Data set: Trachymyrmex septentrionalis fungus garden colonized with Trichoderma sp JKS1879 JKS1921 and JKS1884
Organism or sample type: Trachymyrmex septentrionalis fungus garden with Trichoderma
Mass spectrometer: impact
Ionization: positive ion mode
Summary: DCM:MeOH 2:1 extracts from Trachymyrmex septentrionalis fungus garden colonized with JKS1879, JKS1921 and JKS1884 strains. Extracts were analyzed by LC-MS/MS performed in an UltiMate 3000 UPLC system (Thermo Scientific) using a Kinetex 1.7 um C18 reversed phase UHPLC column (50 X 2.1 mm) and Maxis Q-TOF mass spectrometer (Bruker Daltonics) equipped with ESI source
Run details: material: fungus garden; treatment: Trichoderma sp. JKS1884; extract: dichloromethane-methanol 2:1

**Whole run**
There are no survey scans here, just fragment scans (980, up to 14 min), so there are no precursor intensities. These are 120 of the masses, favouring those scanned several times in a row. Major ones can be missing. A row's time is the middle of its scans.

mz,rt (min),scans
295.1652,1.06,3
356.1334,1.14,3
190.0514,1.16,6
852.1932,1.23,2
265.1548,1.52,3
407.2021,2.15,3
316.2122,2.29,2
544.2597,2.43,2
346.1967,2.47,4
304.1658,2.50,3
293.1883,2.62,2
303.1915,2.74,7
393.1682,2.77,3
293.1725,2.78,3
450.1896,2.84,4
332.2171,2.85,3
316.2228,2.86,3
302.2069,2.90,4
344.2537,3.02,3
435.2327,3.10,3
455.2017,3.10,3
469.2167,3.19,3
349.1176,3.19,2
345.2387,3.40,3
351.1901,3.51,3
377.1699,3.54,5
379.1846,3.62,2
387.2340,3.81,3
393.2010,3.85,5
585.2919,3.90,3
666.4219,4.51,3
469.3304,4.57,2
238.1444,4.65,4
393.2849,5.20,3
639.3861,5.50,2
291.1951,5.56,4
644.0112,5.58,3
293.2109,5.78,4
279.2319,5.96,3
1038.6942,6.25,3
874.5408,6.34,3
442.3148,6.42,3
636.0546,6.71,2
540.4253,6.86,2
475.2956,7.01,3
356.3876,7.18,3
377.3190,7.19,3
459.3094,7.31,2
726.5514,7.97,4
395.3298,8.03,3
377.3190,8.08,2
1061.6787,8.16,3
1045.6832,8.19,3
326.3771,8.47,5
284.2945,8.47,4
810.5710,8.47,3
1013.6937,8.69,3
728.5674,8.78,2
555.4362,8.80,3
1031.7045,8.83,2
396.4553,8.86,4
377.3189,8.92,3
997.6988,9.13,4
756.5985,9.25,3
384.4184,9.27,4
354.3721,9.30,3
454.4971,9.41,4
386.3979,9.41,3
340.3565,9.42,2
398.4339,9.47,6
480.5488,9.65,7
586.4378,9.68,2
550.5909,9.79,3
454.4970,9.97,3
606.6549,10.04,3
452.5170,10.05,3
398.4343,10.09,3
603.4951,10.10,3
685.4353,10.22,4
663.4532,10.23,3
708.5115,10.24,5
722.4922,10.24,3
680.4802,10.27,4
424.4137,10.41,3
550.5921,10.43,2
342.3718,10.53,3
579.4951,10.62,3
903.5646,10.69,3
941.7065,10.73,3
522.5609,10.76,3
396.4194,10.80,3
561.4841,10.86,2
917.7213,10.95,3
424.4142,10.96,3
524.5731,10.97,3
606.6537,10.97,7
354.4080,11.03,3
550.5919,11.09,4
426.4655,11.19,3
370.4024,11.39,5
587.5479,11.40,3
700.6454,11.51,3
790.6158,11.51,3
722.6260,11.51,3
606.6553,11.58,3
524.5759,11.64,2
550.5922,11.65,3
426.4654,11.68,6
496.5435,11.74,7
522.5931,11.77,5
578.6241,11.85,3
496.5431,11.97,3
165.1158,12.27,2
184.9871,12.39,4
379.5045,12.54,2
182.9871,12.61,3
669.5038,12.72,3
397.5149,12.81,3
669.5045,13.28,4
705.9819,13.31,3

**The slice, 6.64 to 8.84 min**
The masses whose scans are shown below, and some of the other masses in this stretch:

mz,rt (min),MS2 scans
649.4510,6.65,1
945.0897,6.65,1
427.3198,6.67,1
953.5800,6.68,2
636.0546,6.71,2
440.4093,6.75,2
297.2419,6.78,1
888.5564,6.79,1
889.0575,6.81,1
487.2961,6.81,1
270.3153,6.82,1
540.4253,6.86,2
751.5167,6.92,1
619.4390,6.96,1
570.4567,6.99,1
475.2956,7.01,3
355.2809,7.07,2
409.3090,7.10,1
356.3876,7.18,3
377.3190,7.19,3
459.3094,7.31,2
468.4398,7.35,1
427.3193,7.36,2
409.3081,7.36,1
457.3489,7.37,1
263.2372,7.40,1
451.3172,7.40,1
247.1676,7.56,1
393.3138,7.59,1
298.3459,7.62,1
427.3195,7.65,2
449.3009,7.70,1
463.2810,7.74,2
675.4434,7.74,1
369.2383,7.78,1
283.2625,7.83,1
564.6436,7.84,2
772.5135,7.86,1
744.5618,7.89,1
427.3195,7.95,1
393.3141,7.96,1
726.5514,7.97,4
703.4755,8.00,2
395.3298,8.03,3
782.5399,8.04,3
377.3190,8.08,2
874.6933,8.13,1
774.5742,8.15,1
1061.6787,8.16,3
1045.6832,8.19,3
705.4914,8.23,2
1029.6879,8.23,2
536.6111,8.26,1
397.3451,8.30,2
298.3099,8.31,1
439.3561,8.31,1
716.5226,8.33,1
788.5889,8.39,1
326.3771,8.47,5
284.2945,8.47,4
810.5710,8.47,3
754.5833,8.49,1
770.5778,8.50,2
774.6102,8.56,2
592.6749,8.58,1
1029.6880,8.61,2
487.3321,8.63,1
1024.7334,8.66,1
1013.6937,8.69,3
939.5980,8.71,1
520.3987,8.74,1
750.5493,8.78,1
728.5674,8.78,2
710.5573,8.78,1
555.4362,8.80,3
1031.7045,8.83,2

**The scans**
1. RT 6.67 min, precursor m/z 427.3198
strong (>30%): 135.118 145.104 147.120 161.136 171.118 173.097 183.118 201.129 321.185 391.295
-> Best ion formula, uncertain: C28H43O3+.

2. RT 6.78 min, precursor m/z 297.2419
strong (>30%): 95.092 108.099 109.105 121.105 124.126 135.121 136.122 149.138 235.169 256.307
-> Best ion formula, uncertain: C18H33O3+.

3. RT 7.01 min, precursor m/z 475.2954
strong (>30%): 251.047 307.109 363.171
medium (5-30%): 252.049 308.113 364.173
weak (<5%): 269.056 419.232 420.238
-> Ion C28H44O4P+, likely [M+H]+ of C28H43O4P; structure open. Class: Organic phosphoric acids and derivatives.
Fragment ions: 363.171 C20H28O4P+; 307.109 C16H20O4P+; 251.047 C12H12O4P+

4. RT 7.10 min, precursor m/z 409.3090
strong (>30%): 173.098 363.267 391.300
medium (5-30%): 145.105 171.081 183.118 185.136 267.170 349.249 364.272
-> Best ion formula, uncertain: C28H41O2+. This scan alone may not settle the call.

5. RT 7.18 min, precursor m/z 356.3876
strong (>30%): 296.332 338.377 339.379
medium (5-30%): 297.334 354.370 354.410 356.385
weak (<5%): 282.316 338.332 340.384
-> Ion formula C23H50NO+; adduct and structure open. This scan alone may not settle the call.

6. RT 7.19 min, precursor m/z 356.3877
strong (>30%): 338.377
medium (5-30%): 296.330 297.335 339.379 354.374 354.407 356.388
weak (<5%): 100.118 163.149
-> Ion formula C23H50NO+; adduct and structure open. This scan alone may not settle the call.

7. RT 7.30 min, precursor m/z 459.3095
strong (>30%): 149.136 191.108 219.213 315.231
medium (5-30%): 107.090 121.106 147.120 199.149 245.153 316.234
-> No annotation.

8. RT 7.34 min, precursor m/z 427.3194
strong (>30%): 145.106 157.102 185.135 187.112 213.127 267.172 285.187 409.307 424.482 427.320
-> Ion formula C28H43O3+; adduct and structure open. This scan alone may not settle the call.
Fragment ions: 427.320 C28H43O3+ (precursor); 285.187 C19H25O2+; 213.127 C15H17O+; 187.112 C13H15O+; 157.102 C12H13+

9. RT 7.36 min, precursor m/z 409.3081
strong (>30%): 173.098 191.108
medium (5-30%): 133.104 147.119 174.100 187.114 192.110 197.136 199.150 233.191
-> Best ion formula, uncertain: C28H41O2+.
Fragment ions: 233.191 C16H25O+; 199.150 C15H19+; 191.108 C12H15O2+; 187.114 C13H15O+; 173.098 C12H13O+

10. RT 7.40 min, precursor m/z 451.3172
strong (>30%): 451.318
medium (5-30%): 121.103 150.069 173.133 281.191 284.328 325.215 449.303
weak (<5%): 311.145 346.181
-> Ion formula C28H44NaO3+; adduct and structure open. This ion alone may not settle the call.

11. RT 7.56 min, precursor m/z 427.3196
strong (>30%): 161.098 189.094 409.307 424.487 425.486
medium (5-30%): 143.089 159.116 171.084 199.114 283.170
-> Best ion formula, uncertain: C28H43O3+. Much of the strong signal is not assigned to this ion.

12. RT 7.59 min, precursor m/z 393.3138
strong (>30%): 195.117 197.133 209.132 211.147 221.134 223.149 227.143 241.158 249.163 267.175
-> Best ion formula, uncertain: C28H41O+.
Fragment ions: 267.175 C19H23O+; 241.158 C17H21O+; 227.143 C16H19O+; 223.149 C17H19+; 221.134 C17H17+; 209.132 C16H17+; 197.133 C15H17+; 195.117 C15H15+

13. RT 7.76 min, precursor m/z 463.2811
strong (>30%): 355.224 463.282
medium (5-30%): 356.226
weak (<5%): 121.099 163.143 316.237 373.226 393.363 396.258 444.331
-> Ion C28H40NaO4+, likely [M+Na]+ of C28H40O4; structure open. This scan alone may not settle the call.
Chance of each structure for C28H40O4 [M+Na]+: Jiangxienone, CC(C)C(C)C=CC(C)C1CCC2C(=CC(=O)OC3(C)CCC=CC3=O)C(=O)CCC21C, p=33%; CC(C)C(C)CCC(C)C1C=CC2C(=CC(=O)OC3(C)CCC=CC3=O)C(=O)CCC21C (in silico), p=4%; not listed, p=63%
Fragment ions: 463.282 C28H40NaO4+ (precursor); 355.224 C21H32NaO3+

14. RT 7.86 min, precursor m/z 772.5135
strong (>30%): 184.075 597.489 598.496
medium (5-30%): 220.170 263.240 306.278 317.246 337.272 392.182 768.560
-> Probably PS 35:3, C41H74NO10P, as [M+H]+.
Fragment ions: 598.496 C35H69NO4P+; 263.240 C18H31O+; 220.170 C14H22NO+; 184.075 C5H15NO4P+

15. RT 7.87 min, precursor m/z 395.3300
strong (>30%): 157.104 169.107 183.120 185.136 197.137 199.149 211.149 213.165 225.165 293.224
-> Ion formula C28H43O+; adduct and structure open.

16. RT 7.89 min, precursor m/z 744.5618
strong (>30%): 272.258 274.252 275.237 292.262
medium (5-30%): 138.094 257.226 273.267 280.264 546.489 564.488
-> Probably HexCer 35:2;O4, C41H77NO10, as [M+H]+.
Fragment ions: 564.488 C31H66NO7+; 546.489 C35H64NO3+; 280.264 C18H34NO+; 275.237 C19H31O+; 272.258 C16H34NO2+; 257.226 C19H29+

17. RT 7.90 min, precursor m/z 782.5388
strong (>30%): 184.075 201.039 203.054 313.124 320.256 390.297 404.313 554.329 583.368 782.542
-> No annotation.

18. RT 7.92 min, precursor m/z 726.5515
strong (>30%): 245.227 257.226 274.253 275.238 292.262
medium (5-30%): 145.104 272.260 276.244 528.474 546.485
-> Elutes with scan 16, and together they fit one molecule, C41H77NO10, as [M+H]+ there and [M+H-H2O]+ here. That would make the ion C41H76NO9+.
Fragment ions: 275.238 C19H31O+; 274.253 C19H32N+; 272.260 C16H34NO2+; 257.226 C19H29+; 245.227 C18H29+

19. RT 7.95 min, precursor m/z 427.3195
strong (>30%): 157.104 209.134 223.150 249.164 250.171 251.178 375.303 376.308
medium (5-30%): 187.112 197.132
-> Best ion formula, uncertain: C28H43O3+.

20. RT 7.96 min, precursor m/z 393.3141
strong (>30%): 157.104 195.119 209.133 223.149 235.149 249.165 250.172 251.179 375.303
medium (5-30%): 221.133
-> Best ion formula, uncertain: C28H41O+.
Fragment ions: 251.179 C19H23+; 250.172 C19H22+•; 249.165 C19H21+; 235.149 C18H19+; 223.149 C17H19+; 221.133 C17H17+; 209.133 C16H17+; 195.119 C15H15+

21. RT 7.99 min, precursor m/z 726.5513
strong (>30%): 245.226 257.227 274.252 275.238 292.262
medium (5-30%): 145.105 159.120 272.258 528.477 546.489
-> Appears at about the same time as scan 16, and the two masses fit one molecule, C41H77NO10, as [M+H]+ there and [M+H-H2O]+ here. The ion is then C41H76NO9+.
Fragment ions: 546.489 C35H64NO3+; 275.238 C19H31O+; 272.258 C16H34NO2+; 257.227 C19H29+; 245.226 C18H29+

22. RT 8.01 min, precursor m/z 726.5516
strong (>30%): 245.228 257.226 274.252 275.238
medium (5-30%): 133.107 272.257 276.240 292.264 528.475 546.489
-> Appears at about the same time as scan 16, and together they fit one molecule, C41H77NO10, as [M+H]+ there and [M+H-H2O]+ here. That would make the ion C41H76NO9+.
Fragment ions: 546.489 C35H64NO3+; 292.264 C19H34NO+; 275.238 C19H31O+; 245.228 C18H29+

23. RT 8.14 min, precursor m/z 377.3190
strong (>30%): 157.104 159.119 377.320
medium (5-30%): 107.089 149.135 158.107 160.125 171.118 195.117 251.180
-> Best ion formula, uncertain: C28H41+. This ion alone may not settle the call. Much of the strong signal is not assigned to this ion.

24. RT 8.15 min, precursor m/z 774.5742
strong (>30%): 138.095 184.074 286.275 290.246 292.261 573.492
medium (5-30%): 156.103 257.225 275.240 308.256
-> No confident match or formula.

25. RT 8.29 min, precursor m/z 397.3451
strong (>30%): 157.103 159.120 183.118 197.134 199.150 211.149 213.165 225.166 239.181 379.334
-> Ion formula C28H45O+; adduct and structure open. Class: Steroids and steroid derivatives.
Fragment ions: 239.181 C18H23+; 225.166 C17H21+; 213.165 C16H21+; 211.149 C16H19+; 199.150 C15H19+; 197.134 C15H17+; 183.118 C14H15+; 157.103 C12H13+

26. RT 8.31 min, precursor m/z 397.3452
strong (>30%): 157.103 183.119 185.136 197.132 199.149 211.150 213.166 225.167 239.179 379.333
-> Ion formula C28H45O+; adduct and structure open.

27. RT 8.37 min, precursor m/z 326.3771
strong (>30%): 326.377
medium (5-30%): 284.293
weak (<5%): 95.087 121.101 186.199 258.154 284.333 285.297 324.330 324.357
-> Best ion formula, uncertain: C22H48N+. This scan alone may not settle the call.

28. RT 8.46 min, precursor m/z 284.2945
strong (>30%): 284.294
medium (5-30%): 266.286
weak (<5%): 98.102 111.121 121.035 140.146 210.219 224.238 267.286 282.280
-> Ion formula C18H38NO+; adduct and structure open. This scan alone may not settle the call.

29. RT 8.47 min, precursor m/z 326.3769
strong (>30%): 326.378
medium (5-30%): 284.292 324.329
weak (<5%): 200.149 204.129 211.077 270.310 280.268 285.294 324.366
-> Best ion formula, uncertain: C22H48N+. This scan alone may not settle the call.

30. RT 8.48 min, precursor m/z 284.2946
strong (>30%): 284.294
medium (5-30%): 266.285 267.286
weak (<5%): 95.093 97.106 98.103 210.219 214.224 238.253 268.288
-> Ion C18H38NO+, likely [M+H]+ of C18H37NO; structure open. This scan alone may not settle the call.
Fragment ions: 284.294 C18H38NO+ (precursor); 266.285 C18H36N+ (H2O lost); 238.253 C16H32N+ (C2H6O lost)

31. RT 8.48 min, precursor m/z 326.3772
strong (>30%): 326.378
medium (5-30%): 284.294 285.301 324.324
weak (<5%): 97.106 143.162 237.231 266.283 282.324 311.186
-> Best ion formula, uncertain: C22H48N+. This scan alone may not settle the call.

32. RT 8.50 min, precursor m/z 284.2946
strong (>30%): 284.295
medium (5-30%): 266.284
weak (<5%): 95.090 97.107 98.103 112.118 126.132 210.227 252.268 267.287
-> Ion C18H38NO+, likely [M+H]+ of C18H37NO; structure open.
Chance of each structure for C18H37NO [M+H]+: N-octadecylidenehydroxylamine, CCCCCCCCCCCCCCCCCC=NO, p=32%; N-octadecan-2-ylidenehydroxylamine, CCCCCCCCCCCCCCCCC(C)=NO, p=13%; not listed, p=55%
Fragment ions: 284.295 C18H38NO+ (precursor); 266.284 C18H36N+ (H2O lost); 252.268 C17H34N+ (CH4O lost)

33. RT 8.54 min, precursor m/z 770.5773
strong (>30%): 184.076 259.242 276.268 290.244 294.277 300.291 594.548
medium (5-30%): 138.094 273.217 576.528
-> Mass differences fit C6H8O6 to 594.548.

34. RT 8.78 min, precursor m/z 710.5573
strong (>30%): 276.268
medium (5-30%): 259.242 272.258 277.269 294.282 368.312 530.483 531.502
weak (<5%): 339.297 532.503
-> Ion formula C41H76NO8+; adduct and structure open. Class: Sphingolipids.
Fragment ions: 531.502 C32H67O5+; 530.483 C31H64NO5+; 294.282 C19H36NO+; 276.268 C19H34N+; 272.258 C16H34NO2+; 259.242 C19H31+

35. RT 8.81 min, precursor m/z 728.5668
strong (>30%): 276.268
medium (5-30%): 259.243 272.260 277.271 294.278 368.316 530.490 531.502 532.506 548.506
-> Lipid HexCer 35:2;O3 (C41H77NO9, [M+H]+); chains and positions are not fixed.
Fragment ions: 548.506 C35H66NO3+; 531.502 C32H67O5+; 368.316 C22H42NO3+; 276.268 C19H34N+; 272.260 C16H34NO2+; 259.243 C19H31+

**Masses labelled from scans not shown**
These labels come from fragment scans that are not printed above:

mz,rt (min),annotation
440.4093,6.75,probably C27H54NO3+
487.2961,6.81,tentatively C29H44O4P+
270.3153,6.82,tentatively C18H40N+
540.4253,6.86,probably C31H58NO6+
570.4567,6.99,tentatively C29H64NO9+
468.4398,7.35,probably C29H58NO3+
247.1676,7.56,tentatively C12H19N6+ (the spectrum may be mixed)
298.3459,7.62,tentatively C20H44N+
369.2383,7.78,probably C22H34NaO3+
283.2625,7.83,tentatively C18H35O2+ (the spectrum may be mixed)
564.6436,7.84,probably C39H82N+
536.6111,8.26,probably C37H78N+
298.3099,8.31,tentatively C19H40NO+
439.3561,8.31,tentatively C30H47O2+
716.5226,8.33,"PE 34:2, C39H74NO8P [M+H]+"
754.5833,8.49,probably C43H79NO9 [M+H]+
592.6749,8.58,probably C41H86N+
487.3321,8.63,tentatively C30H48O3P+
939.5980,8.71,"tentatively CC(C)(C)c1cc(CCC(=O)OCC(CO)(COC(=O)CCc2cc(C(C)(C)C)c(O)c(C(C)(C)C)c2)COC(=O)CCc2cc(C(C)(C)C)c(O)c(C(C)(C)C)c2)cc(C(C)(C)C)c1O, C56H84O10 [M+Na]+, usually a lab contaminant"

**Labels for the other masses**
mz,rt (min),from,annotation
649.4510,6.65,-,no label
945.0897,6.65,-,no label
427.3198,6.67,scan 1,tentatively C28H43O3+
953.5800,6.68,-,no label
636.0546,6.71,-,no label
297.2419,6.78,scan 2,tentatively C18H33O3+
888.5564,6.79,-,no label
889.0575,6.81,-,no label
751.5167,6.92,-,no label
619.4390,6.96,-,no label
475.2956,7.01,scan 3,probably C28H43O4P [M+H]+
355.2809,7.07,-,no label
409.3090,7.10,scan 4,tentatively C28H41O2+
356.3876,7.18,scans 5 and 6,probably C23H50NO+
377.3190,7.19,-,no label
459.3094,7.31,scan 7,no label
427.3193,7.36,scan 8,probably C28H43O3+
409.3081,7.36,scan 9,tentatively C28H41O2+
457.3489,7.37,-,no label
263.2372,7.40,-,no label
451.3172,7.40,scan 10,probably C28H44NaO3+
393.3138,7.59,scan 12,tentatively C28H41O+
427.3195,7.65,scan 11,tentatively C28H43O3+ (the spectrum may be mixed)
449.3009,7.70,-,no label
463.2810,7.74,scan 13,probably C28H40O4 [M+Na]+
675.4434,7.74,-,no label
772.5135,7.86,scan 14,"likely PS 35:3, C41H74NO10P [M+H]+"
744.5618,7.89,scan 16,"likely HexCer 35:2;O4, C41H77NO10 [M+H]+"
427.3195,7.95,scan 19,tentatively C28H43O3+
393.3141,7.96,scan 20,tentatively C28H41O+
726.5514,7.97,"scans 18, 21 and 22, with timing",probably [M+H-H2O]+ of the molecule that gives 744.5618 (likely HexCer 35:2;O4)
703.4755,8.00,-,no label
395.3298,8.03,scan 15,probably C28H43O+
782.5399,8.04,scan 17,no label
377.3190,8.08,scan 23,tentatively C28H41+ (the spectrum may be mixed)
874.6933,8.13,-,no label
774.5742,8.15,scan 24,no label
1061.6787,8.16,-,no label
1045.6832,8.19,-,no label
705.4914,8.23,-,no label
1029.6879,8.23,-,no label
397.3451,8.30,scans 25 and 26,C28H45O+
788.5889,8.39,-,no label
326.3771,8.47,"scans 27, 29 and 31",tentatively C22H48N+
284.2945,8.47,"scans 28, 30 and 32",probably C18H37NO [M+H]+
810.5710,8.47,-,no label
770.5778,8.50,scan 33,no label
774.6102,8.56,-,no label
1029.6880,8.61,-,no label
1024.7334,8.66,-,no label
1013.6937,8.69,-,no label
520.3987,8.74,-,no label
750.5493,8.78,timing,probably [M+Na]+ of the molecule that gives 728.5674 (HexCer 35:2;O3)
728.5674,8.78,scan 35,"HexCer 35:2;O3, C41H77NO9 [M+H]+"
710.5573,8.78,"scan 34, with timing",probably [M+H-H2O]+ of the molecule that gives 728.5674 (HexCer 35:2;O3)
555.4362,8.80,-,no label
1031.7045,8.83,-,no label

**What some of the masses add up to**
- At 7.89 min, 2 masses probably come from one molecule, likely HexCer 35:2;O4 (C41H77NO10): 744.5618 [M+H]+ and 726.5514 [M+H-H2O]+.
- At 8.78 min, 3 masses probably come from one molecule, HexCer 35:2;O3 (C41H77NO9): 728.5674 [M+H]+, 750.5493 [M+Na]+ and 710.5573 [M+H-H2O]+.